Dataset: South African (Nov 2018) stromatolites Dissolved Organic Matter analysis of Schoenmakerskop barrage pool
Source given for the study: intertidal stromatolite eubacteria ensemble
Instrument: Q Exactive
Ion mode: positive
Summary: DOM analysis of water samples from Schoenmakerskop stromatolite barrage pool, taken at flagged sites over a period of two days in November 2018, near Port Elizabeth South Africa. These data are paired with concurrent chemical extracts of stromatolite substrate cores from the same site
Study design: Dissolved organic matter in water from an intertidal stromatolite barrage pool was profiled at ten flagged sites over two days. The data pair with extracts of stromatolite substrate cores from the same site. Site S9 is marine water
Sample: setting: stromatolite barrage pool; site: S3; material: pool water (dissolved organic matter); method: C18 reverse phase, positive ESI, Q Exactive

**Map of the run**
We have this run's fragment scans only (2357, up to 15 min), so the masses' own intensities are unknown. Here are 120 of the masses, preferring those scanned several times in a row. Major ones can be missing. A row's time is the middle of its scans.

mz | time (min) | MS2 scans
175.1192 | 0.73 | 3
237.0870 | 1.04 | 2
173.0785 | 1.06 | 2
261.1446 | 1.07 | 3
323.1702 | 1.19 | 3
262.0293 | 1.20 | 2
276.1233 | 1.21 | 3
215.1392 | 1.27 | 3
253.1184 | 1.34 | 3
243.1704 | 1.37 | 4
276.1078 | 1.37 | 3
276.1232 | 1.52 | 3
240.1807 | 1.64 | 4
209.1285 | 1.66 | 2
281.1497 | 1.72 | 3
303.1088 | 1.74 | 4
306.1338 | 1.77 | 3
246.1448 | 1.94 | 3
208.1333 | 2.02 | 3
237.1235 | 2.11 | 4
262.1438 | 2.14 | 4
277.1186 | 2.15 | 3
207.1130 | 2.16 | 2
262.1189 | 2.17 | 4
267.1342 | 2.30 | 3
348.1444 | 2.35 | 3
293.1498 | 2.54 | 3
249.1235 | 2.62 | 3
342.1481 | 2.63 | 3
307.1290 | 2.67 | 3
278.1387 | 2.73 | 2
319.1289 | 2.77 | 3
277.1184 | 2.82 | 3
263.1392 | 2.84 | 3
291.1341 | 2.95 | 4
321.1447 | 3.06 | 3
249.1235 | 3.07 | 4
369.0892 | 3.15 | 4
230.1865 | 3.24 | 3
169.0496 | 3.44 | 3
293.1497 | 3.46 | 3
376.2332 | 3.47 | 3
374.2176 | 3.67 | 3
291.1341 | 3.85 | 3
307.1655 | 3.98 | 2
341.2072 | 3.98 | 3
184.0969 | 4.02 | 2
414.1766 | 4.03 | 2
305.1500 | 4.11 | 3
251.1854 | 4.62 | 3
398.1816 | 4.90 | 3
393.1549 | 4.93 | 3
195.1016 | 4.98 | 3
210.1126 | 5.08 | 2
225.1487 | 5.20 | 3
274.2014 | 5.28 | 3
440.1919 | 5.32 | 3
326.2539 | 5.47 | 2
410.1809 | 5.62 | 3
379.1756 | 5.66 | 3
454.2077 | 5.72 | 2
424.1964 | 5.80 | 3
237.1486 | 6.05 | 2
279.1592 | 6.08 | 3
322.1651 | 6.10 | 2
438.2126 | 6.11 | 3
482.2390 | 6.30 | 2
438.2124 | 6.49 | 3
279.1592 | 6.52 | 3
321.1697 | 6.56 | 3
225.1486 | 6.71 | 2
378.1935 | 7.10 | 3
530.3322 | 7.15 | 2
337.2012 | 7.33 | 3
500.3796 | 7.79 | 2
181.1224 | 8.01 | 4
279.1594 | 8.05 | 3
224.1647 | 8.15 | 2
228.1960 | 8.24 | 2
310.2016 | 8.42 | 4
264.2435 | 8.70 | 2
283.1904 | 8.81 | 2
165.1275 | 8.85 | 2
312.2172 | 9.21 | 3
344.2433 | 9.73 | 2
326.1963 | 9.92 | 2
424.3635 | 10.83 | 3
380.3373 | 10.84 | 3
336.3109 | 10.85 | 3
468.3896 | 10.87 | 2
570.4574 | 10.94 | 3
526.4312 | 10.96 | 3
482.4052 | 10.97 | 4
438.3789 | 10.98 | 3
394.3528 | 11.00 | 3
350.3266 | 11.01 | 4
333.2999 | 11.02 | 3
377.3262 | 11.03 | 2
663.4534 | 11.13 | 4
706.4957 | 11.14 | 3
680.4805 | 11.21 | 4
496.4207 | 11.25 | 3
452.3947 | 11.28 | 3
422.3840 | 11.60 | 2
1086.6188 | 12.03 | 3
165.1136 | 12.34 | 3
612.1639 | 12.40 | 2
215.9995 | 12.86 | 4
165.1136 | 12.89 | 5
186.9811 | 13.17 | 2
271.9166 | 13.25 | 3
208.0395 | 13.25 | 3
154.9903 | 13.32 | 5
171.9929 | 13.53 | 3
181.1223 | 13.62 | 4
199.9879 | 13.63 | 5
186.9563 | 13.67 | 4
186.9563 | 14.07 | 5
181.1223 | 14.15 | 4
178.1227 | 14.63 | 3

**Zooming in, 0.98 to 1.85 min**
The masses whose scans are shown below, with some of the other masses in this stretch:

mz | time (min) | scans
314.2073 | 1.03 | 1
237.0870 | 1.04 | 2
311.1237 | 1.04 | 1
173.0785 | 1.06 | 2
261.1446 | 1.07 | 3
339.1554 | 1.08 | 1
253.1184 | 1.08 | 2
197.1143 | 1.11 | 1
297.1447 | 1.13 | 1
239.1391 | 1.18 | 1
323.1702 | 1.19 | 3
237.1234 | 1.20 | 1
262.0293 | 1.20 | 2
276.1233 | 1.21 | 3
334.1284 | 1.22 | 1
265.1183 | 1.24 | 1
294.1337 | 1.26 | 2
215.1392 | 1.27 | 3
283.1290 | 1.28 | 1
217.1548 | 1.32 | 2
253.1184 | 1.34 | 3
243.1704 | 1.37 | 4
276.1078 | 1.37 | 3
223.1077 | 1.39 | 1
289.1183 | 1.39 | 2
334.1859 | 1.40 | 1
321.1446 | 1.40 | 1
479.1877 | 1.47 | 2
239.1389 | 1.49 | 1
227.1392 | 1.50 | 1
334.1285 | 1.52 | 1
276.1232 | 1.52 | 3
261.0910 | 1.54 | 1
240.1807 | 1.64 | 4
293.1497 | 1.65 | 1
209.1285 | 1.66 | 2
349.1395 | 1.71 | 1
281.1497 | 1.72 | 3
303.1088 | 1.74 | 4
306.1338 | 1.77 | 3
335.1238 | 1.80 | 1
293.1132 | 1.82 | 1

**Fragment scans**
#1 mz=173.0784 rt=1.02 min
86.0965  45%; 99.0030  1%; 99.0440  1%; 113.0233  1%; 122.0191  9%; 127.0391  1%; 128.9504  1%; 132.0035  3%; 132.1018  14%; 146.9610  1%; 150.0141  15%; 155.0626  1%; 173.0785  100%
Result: No formula scored well. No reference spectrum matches.

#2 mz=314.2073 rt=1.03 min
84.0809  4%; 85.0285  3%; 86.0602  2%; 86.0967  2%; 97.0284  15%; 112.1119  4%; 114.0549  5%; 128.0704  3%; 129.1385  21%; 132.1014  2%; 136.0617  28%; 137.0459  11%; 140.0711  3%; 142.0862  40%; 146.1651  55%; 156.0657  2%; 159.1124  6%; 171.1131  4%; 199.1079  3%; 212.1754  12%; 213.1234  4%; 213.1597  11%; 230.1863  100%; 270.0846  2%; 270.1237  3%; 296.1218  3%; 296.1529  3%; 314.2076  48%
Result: By mass alone: 146.1651 C7H20N3+, 142.0862 C7H12NO2+, 136.0617 C5H6N5+, 129.1385 C7H17N2+, 97.0284 C5H5O2+. Tentative formulas, best first: C15H28N3O4+ 0.41. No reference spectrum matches.

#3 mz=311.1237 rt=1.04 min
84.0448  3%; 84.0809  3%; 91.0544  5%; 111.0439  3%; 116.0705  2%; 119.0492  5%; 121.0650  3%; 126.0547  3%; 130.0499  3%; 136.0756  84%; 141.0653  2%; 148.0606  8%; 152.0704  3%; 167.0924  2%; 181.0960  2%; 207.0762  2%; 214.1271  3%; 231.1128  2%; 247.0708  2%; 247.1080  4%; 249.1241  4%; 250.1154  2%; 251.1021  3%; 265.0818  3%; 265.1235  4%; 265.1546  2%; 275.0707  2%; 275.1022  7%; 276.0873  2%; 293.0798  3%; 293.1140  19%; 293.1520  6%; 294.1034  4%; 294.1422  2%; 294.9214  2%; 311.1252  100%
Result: Neutral losses: H2O to 293.1140. [M+H]+ of C14H18N2O6; a weak lead is tyrosylglutamic acid, NC(Cc1ccc(O)cc1)C(=O)NC(CCC(=O)O)C(=O)O or something close to it. (p = 0.63)

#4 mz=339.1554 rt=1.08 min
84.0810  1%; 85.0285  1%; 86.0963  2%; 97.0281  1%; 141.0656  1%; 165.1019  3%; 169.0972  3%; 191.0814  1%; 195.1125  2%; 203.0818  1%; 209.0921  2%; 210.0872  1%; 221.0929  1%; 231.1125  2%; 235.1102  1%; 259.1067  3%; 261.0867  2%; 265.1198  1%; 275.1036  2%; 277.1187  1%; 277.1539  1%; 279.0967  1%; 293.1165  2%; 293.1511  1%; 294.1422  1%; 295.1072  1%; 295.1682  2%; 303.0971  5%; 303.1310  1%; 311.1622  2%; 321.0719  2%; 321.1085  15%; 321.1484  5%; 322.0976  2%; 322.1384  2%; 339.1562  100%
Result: Best ion formula, uncertain: C16H23N2O6+. Another ion of the same compound would help confirm this.

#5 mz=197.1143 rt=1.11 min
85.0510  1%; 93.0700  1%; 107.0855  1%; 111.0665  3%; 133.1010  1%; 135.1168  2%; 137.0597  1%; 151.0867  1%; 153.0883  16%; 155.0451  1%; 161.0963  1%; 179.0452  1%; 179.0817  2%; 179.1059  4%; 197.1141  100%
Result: Likely formula C7H12N6O ([M+H]+, ion C7H13N6O+). (p = 0.85).
Structure candidates for C7H12N6O [M+H]+, most likely first:
- 13% 6-morpholin-4-yl-1,3,5-triazine-2,4-diamine, Nc1nc(N)nc(N2CCOCC2)n1
- 87% other

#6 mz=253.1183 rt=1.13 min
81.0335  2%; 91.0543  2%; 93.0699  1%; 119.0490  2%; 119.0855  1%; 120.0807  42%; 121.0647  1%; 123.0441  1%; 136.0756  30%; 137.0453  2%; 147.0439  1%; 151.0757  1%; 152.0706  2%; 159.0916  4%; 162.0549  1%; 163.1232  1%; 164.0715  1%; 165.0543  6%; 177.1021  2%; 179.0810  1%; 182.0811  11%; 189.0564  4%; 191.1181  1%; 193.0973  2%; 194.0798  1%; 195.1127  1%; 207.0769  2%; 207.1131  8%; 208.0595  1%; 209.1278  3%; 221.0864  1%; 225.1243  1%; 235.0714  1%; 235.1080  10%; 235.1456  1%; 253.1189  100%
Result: Neutral losses: H2O to 235.1080, CH2O2 to 207.1131. Assigned product ions: 136.0756 C8H10NO+, 120.0807 C8H10N+. [M+H]+ of C12H16N2O4; a weak lead is H-Phe-Ser-OH, NC(Cc1ccccc1)C(=O)NC(CO)C(=O)O or something close to it. (p = 0.56) Class: Carboxylic acids and derivatives.

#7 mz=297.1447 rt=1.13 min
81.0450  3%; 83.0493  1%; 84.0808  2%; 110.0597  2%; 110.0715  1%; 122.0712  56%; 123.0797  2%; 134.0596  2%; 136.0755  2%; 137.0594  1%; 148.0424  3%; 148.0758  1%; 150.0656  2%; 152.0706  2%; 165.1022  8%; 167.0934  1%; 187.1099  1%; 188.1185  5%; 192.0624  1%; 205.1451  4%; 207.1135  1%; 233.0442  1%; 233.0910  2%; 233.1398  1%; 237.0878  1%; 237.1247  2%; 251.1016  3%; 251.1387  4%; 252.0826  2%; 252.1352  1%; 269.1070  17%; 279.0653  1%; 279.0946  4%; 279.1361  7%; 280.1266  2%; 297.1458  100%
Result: Assigned ions: 279.1361 C15H15N6+, 188.1185 C11H14N3+, 165.1022 C9H13N2O+, 122.0712 C6H8N3+. Best ion formula, uncertain: C15H17N6O+. (p = 0.74)

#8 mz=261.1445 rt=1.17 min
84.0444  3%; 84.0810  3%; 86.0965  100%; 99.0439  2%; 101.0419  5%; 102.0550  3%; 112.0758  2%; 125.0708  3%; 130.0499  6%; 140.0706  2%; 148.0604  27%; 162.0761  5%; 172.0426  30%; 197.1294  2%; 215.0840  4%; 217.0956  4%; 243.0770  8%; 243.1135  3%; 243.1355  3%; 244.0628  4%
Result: [M+H]+ of C11H20N2O5; probably Leu-Glu, CC(C)CC(N)C(=O)NC(CCC(=O)O)C(=O)O or a near isomer. (p = 0.81)

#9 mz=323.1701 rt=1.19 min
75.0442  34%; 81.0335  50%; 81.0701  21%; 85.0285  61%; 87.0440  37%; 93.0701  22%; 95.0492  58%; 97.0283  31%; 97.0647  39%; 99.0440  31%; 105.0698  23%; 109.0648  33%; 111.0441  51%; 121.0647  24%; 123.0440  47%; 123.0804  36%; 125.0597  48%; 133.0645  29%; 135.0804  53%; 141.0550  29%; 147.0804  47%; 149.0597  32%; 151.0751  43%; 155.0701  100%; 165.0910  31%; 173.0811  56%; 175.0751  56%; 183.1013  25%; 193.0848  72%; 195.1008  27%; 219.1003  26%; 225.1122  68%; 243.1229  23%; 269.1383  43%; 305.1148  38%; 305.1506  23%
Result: Neutral losses: 3 H2O to 269.1383. By mass alone: 173.0811 C8H13O4+, 111.0441 C6H7O2+, 95.0492 C6H7O+, 85.0285 C4H5O2+, 81.0335 C5H5O+. No formula scored well. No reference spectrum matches.

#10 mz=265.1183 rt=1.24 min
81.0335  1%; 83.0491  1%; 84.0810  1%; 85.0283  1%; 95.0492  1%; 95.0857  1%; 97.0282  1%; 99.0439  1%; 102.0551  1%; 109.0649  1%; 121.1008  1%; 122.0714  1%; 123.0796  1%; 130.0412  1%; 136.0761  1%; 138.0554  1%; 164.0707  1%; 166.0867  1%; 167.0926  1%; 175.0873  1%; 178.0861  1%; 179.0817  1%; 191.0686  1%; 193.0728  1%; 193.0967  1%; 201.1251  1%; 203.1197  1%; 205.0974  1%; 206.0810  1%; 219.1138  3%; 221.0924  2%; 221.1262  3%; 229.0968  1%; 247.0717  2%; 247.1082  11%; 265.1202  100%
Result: Neutral losses: H2O to 247.1082, 2 H2O to 229.0968, CH2O2 to 219.1138, C2H4O2 to 205.0974. By mass alone: 122.0714 C6H8N3+, 102.0551 C4H8NO2+, 99.0439 C5H7O2+, 97.0282 C5H5O2+, 85.0283 C4H5O2+. No formula scored well. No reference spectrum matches.

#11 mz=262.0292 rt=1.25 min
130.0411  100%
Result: Tentatively Emtricitabine carboxylic acid, Nc1nc(=O)n(C2CSC(C(=O)O)O2)cc1F (C8H8FN3O4S, [M+H]+). (p = 0.60).
Structure candidates for C8H8FN3O4S [M+H]+, most likely first:
- 60% Emtricitabine carboxylic acid, Nc1nc(=O)n(C2CSC(C(=O)O)O2)cc1F
- 40% other

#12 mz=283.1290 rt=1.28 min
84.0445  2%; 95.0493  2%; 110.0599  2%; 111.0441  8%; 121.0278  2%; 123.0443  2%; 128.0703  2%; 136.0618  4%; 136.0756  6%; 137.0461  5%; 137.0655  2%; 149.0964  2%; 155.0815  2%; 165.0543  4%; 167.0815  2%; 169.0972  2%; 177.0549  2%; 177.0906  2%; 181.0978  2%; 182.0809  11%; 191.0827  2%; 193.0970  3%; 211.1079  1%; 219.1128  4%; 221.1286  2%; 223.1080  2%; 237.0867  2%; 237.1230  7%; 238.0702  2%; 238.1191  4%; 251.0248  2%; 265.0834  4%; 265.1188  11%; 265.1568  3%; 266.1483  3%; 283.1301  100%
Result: Neutral losses: H2O to 265.1188, CH2O2 to 237.1230, C2H4O2 to 223.1080, CH2O2 + H2O to 219.1128. [M+H]+ of C13H18N2O5; a weak lead is Thr-Tyr, CC(O)C(N)C(=O)NC(Cc1ccc(O)cc1)C(=O)O or something close to it. (p = 0.51).
Structure candidates for C13H18N2O5 [M+H]+, most likely first:
- 41% Thr-Tyr, CC(O)C(N)C(=O)NC(Cc1ccc(O)cc1)C(=O)O
- 59% other

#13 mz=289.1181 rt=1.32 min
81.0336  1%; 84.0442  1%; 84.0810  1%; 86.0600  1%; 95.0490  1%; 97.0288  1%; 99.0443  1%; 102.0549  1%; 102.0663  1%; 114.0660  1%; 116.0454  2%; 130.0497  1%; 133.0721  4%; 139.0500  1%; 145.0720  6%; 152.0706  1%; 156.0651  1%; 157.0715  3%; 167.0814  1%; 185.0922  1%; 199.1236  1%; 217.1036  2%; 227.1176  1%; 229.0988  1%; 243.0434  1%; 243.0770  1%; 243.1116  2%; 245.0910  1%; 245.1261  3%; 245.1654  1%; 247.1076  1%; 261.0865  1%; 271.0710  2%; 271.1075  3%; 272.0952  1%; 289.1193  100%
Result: Neutral losses: H2O to 271.1075, C2H4 to 261.0865, CH2O2 to 243.1116, C2H6O to 243.0770. Fragments: 271.1075 C15H15N2O3+, 245.0910 C13H13N2O3+. Ion formula C15H17N2O4+; adduct and structure open.

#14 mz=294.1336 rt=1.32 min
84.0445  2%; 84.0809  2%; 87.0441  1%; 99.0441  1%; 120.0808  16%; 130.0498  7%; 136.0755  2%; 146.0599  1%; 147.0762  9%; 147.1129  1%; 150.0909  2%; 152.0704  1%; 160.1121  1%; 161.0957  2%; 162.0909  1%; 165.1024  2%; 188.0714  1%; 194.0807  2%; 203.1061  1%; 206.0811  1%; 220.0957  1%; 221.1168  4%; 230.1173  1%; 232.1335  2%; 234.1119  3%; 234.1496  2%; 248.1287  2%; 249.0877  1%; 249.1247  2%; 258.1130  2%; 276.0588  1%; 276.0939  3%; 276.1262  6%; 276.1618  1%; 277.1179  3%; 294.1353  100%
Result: Neutral losses: 2 H2O to 258.1130, CH2O2 to 248.1287, C2H4O2 to 234.1119. By mass alone: 147.0762 C5H11N2O3+, 136.0755 C8H10NO+, 130.0498 C5H8NO3+, 120.0808 C8H10N+, 84.0809 C5H10N+. No formula scored well. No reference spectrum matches.

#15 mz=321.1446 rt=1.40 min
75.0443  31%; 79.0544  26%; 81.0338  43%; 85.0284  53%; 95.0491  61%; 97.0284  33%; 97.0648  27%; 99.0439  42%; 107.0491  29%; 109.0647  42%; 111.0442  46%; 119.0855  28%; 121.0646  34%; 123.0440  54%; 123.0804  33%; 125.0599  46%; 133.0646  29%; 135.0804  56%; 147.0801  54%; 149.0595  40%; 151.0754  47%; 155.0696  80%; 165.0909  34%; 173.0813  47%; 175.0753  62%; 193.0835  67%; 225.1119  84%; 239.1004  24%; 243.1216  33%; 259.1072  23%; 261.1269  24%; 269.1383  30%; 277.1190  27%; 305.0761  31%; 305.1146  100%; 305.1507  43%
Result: Ion formula C16H21N2O5+; adduct and structure open. This scan alone may not settle the call. (p = 0.96)

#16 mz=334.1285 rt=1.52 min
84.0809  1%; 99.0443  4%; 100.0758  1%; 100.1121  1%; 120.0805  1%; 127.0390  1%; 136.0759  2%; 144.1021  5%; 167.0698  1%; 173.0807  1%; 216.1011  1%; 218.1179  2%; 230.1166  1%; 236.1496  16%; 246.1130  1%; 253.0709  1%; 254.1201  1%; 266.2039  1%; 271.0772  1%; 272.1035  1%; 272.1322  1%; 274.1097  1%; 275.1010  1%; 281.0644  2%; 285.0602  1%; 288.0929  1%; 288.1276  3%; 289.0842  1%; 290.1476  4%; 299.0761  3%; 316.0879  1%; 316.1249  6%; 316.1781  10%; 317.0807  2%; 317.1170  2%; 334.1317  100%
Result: By mass alone: 173.0807 C8H13O4+, 144.1021 C7H14NO2+, 136.0759 C8H10NO+, 99.0443 C5H7O2+, 84.0809 C5H10N+. No formula scored well. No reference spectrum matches.

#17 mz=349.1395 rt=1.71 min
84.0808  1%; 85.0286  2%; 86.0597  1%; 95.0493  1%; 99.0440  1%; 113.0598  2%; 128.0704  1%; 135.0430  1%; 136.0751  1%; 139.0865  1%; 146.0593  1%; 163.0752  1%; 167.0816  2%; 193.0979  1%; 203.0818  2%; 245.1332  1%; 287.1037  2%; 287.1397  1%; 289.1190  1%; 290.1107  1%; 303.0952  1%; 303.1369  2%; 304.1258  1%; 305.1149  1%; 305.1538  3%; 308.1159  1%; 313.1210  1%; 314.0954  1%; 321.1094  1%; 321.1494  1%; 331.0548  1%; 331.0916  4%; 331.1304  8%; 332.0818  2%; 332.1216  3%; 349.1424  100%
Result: Neutral losses: C2H4O2 to 289.1190, C6H10O4 to 203.0818, C8H13NO5 to 146.0593. By mass alone: 167.0816 C8H11N2O2+, 128.0704 C6H10NO2+, 113.0598 C6H9O2+, 95.0493 C6H7O+, 85.0286 C4H5O2+. No formula scored well. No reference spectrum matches.

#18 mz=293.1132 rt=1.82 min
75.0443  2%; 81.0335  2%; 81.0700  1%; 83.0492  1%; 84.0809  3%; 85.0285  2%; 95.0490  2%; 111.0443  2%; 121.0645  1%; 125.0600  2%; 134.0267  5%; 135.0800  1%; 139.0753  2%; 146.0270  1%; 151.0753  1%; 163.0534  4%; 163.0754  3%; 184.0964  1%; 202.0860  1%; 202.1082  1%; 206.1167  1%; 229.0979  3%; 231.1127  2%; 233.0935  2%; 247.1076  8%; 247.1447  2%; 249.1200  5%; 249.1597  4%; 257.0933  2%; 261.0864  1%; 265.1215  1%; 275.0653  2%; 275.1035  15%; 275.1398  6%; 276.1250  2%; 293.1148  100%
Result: Neutral losses: H2O to 275.1035, CH2O2 to 247.1076, CH2O2 + H2O to 229.0979. Ion formula C14H17N2O5+; adduct and structure open.

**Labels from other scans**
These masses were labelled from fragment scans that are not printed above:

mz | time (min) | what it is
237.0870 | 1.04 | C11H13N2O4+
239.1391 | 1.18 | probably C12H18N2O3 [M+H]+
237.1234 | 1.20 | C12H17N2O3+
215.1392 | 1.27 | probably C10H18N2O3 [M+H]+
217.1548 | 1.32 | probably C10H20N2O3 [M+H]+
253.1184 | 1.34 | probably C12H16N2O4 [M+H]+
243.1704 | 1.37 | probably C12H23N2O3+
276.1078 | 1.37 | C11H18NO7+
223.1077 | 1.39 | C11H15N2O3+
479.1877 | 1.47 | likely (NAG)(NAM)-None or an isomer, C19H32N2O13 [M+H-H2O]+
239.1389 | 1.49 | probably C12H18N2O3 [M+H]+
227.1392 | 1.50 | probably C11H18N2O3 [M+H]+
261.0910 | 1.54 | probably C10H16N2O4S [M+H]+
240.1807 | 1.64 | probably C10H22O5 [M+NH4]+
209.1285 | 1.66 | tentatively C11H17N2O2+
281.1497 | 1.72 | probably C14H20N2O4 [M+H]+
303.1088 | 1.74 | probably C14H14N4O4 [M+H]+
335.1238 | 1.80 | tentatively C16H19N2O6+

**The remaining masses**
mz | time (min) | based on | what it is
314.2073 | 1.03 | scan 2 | not assigned
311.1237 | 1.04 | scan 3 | tentatively tyrosylglutamic acid or an isomer, C14H18N2O6 [M+H]+
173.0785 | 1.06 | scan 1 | not assigned
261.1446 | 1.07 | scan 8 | likely Leu-Glu or an isomer, C11H20N2O5 [M+H]+
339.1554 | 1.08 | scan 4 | tentatively C16H23N2O6+
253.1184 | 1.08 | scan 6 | tentatively H-Phe-Ser-OH or an isomer, C12H16N2O4 [M+H]+
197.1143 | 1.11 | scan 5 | probably C7H12N6O [M+H]+
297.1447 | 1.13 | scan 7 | tentatively C15H17N6O+
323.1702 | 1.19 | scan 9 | not assigned
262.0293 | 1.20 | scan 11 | tentatively Emtricitabine carboxylic acid, C8H8FN3O4S [M+H]+
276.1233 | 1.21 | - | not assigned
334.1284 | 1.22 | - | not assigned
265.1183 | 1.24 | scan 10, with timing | probably [M+H-H2O]+ of the molecule that gives 283.1290 (tentatively Thr-Tyr or an isomer)
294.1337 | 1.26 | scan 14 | not assigned
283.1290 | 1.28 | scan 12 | tentatively Thr-Tyr or an isomer, C13H18N2O5 [M+H]+
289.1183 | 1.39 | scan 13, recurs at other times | probably C15H17N2O4+ (perhaps background, or a peak's tail)
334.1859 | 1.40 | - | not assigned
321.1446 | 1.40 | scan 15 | probably C16H21N2O5+
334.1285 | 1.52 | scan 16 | not assigned
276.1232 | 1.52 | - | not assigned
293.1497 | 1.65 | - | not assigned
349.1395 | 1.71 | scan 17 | not assigned
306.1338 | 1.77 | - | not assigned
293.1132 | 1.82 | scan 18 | probably C14H17N2O5+

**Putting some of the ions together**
- At 1.28 min, 2 masses probably come from one molecule, tentatively Thr-Tyr or an isomer (C13H18N2O5): 283.1290 [M+H]+ and 265.1183 [M+H-H2O]+.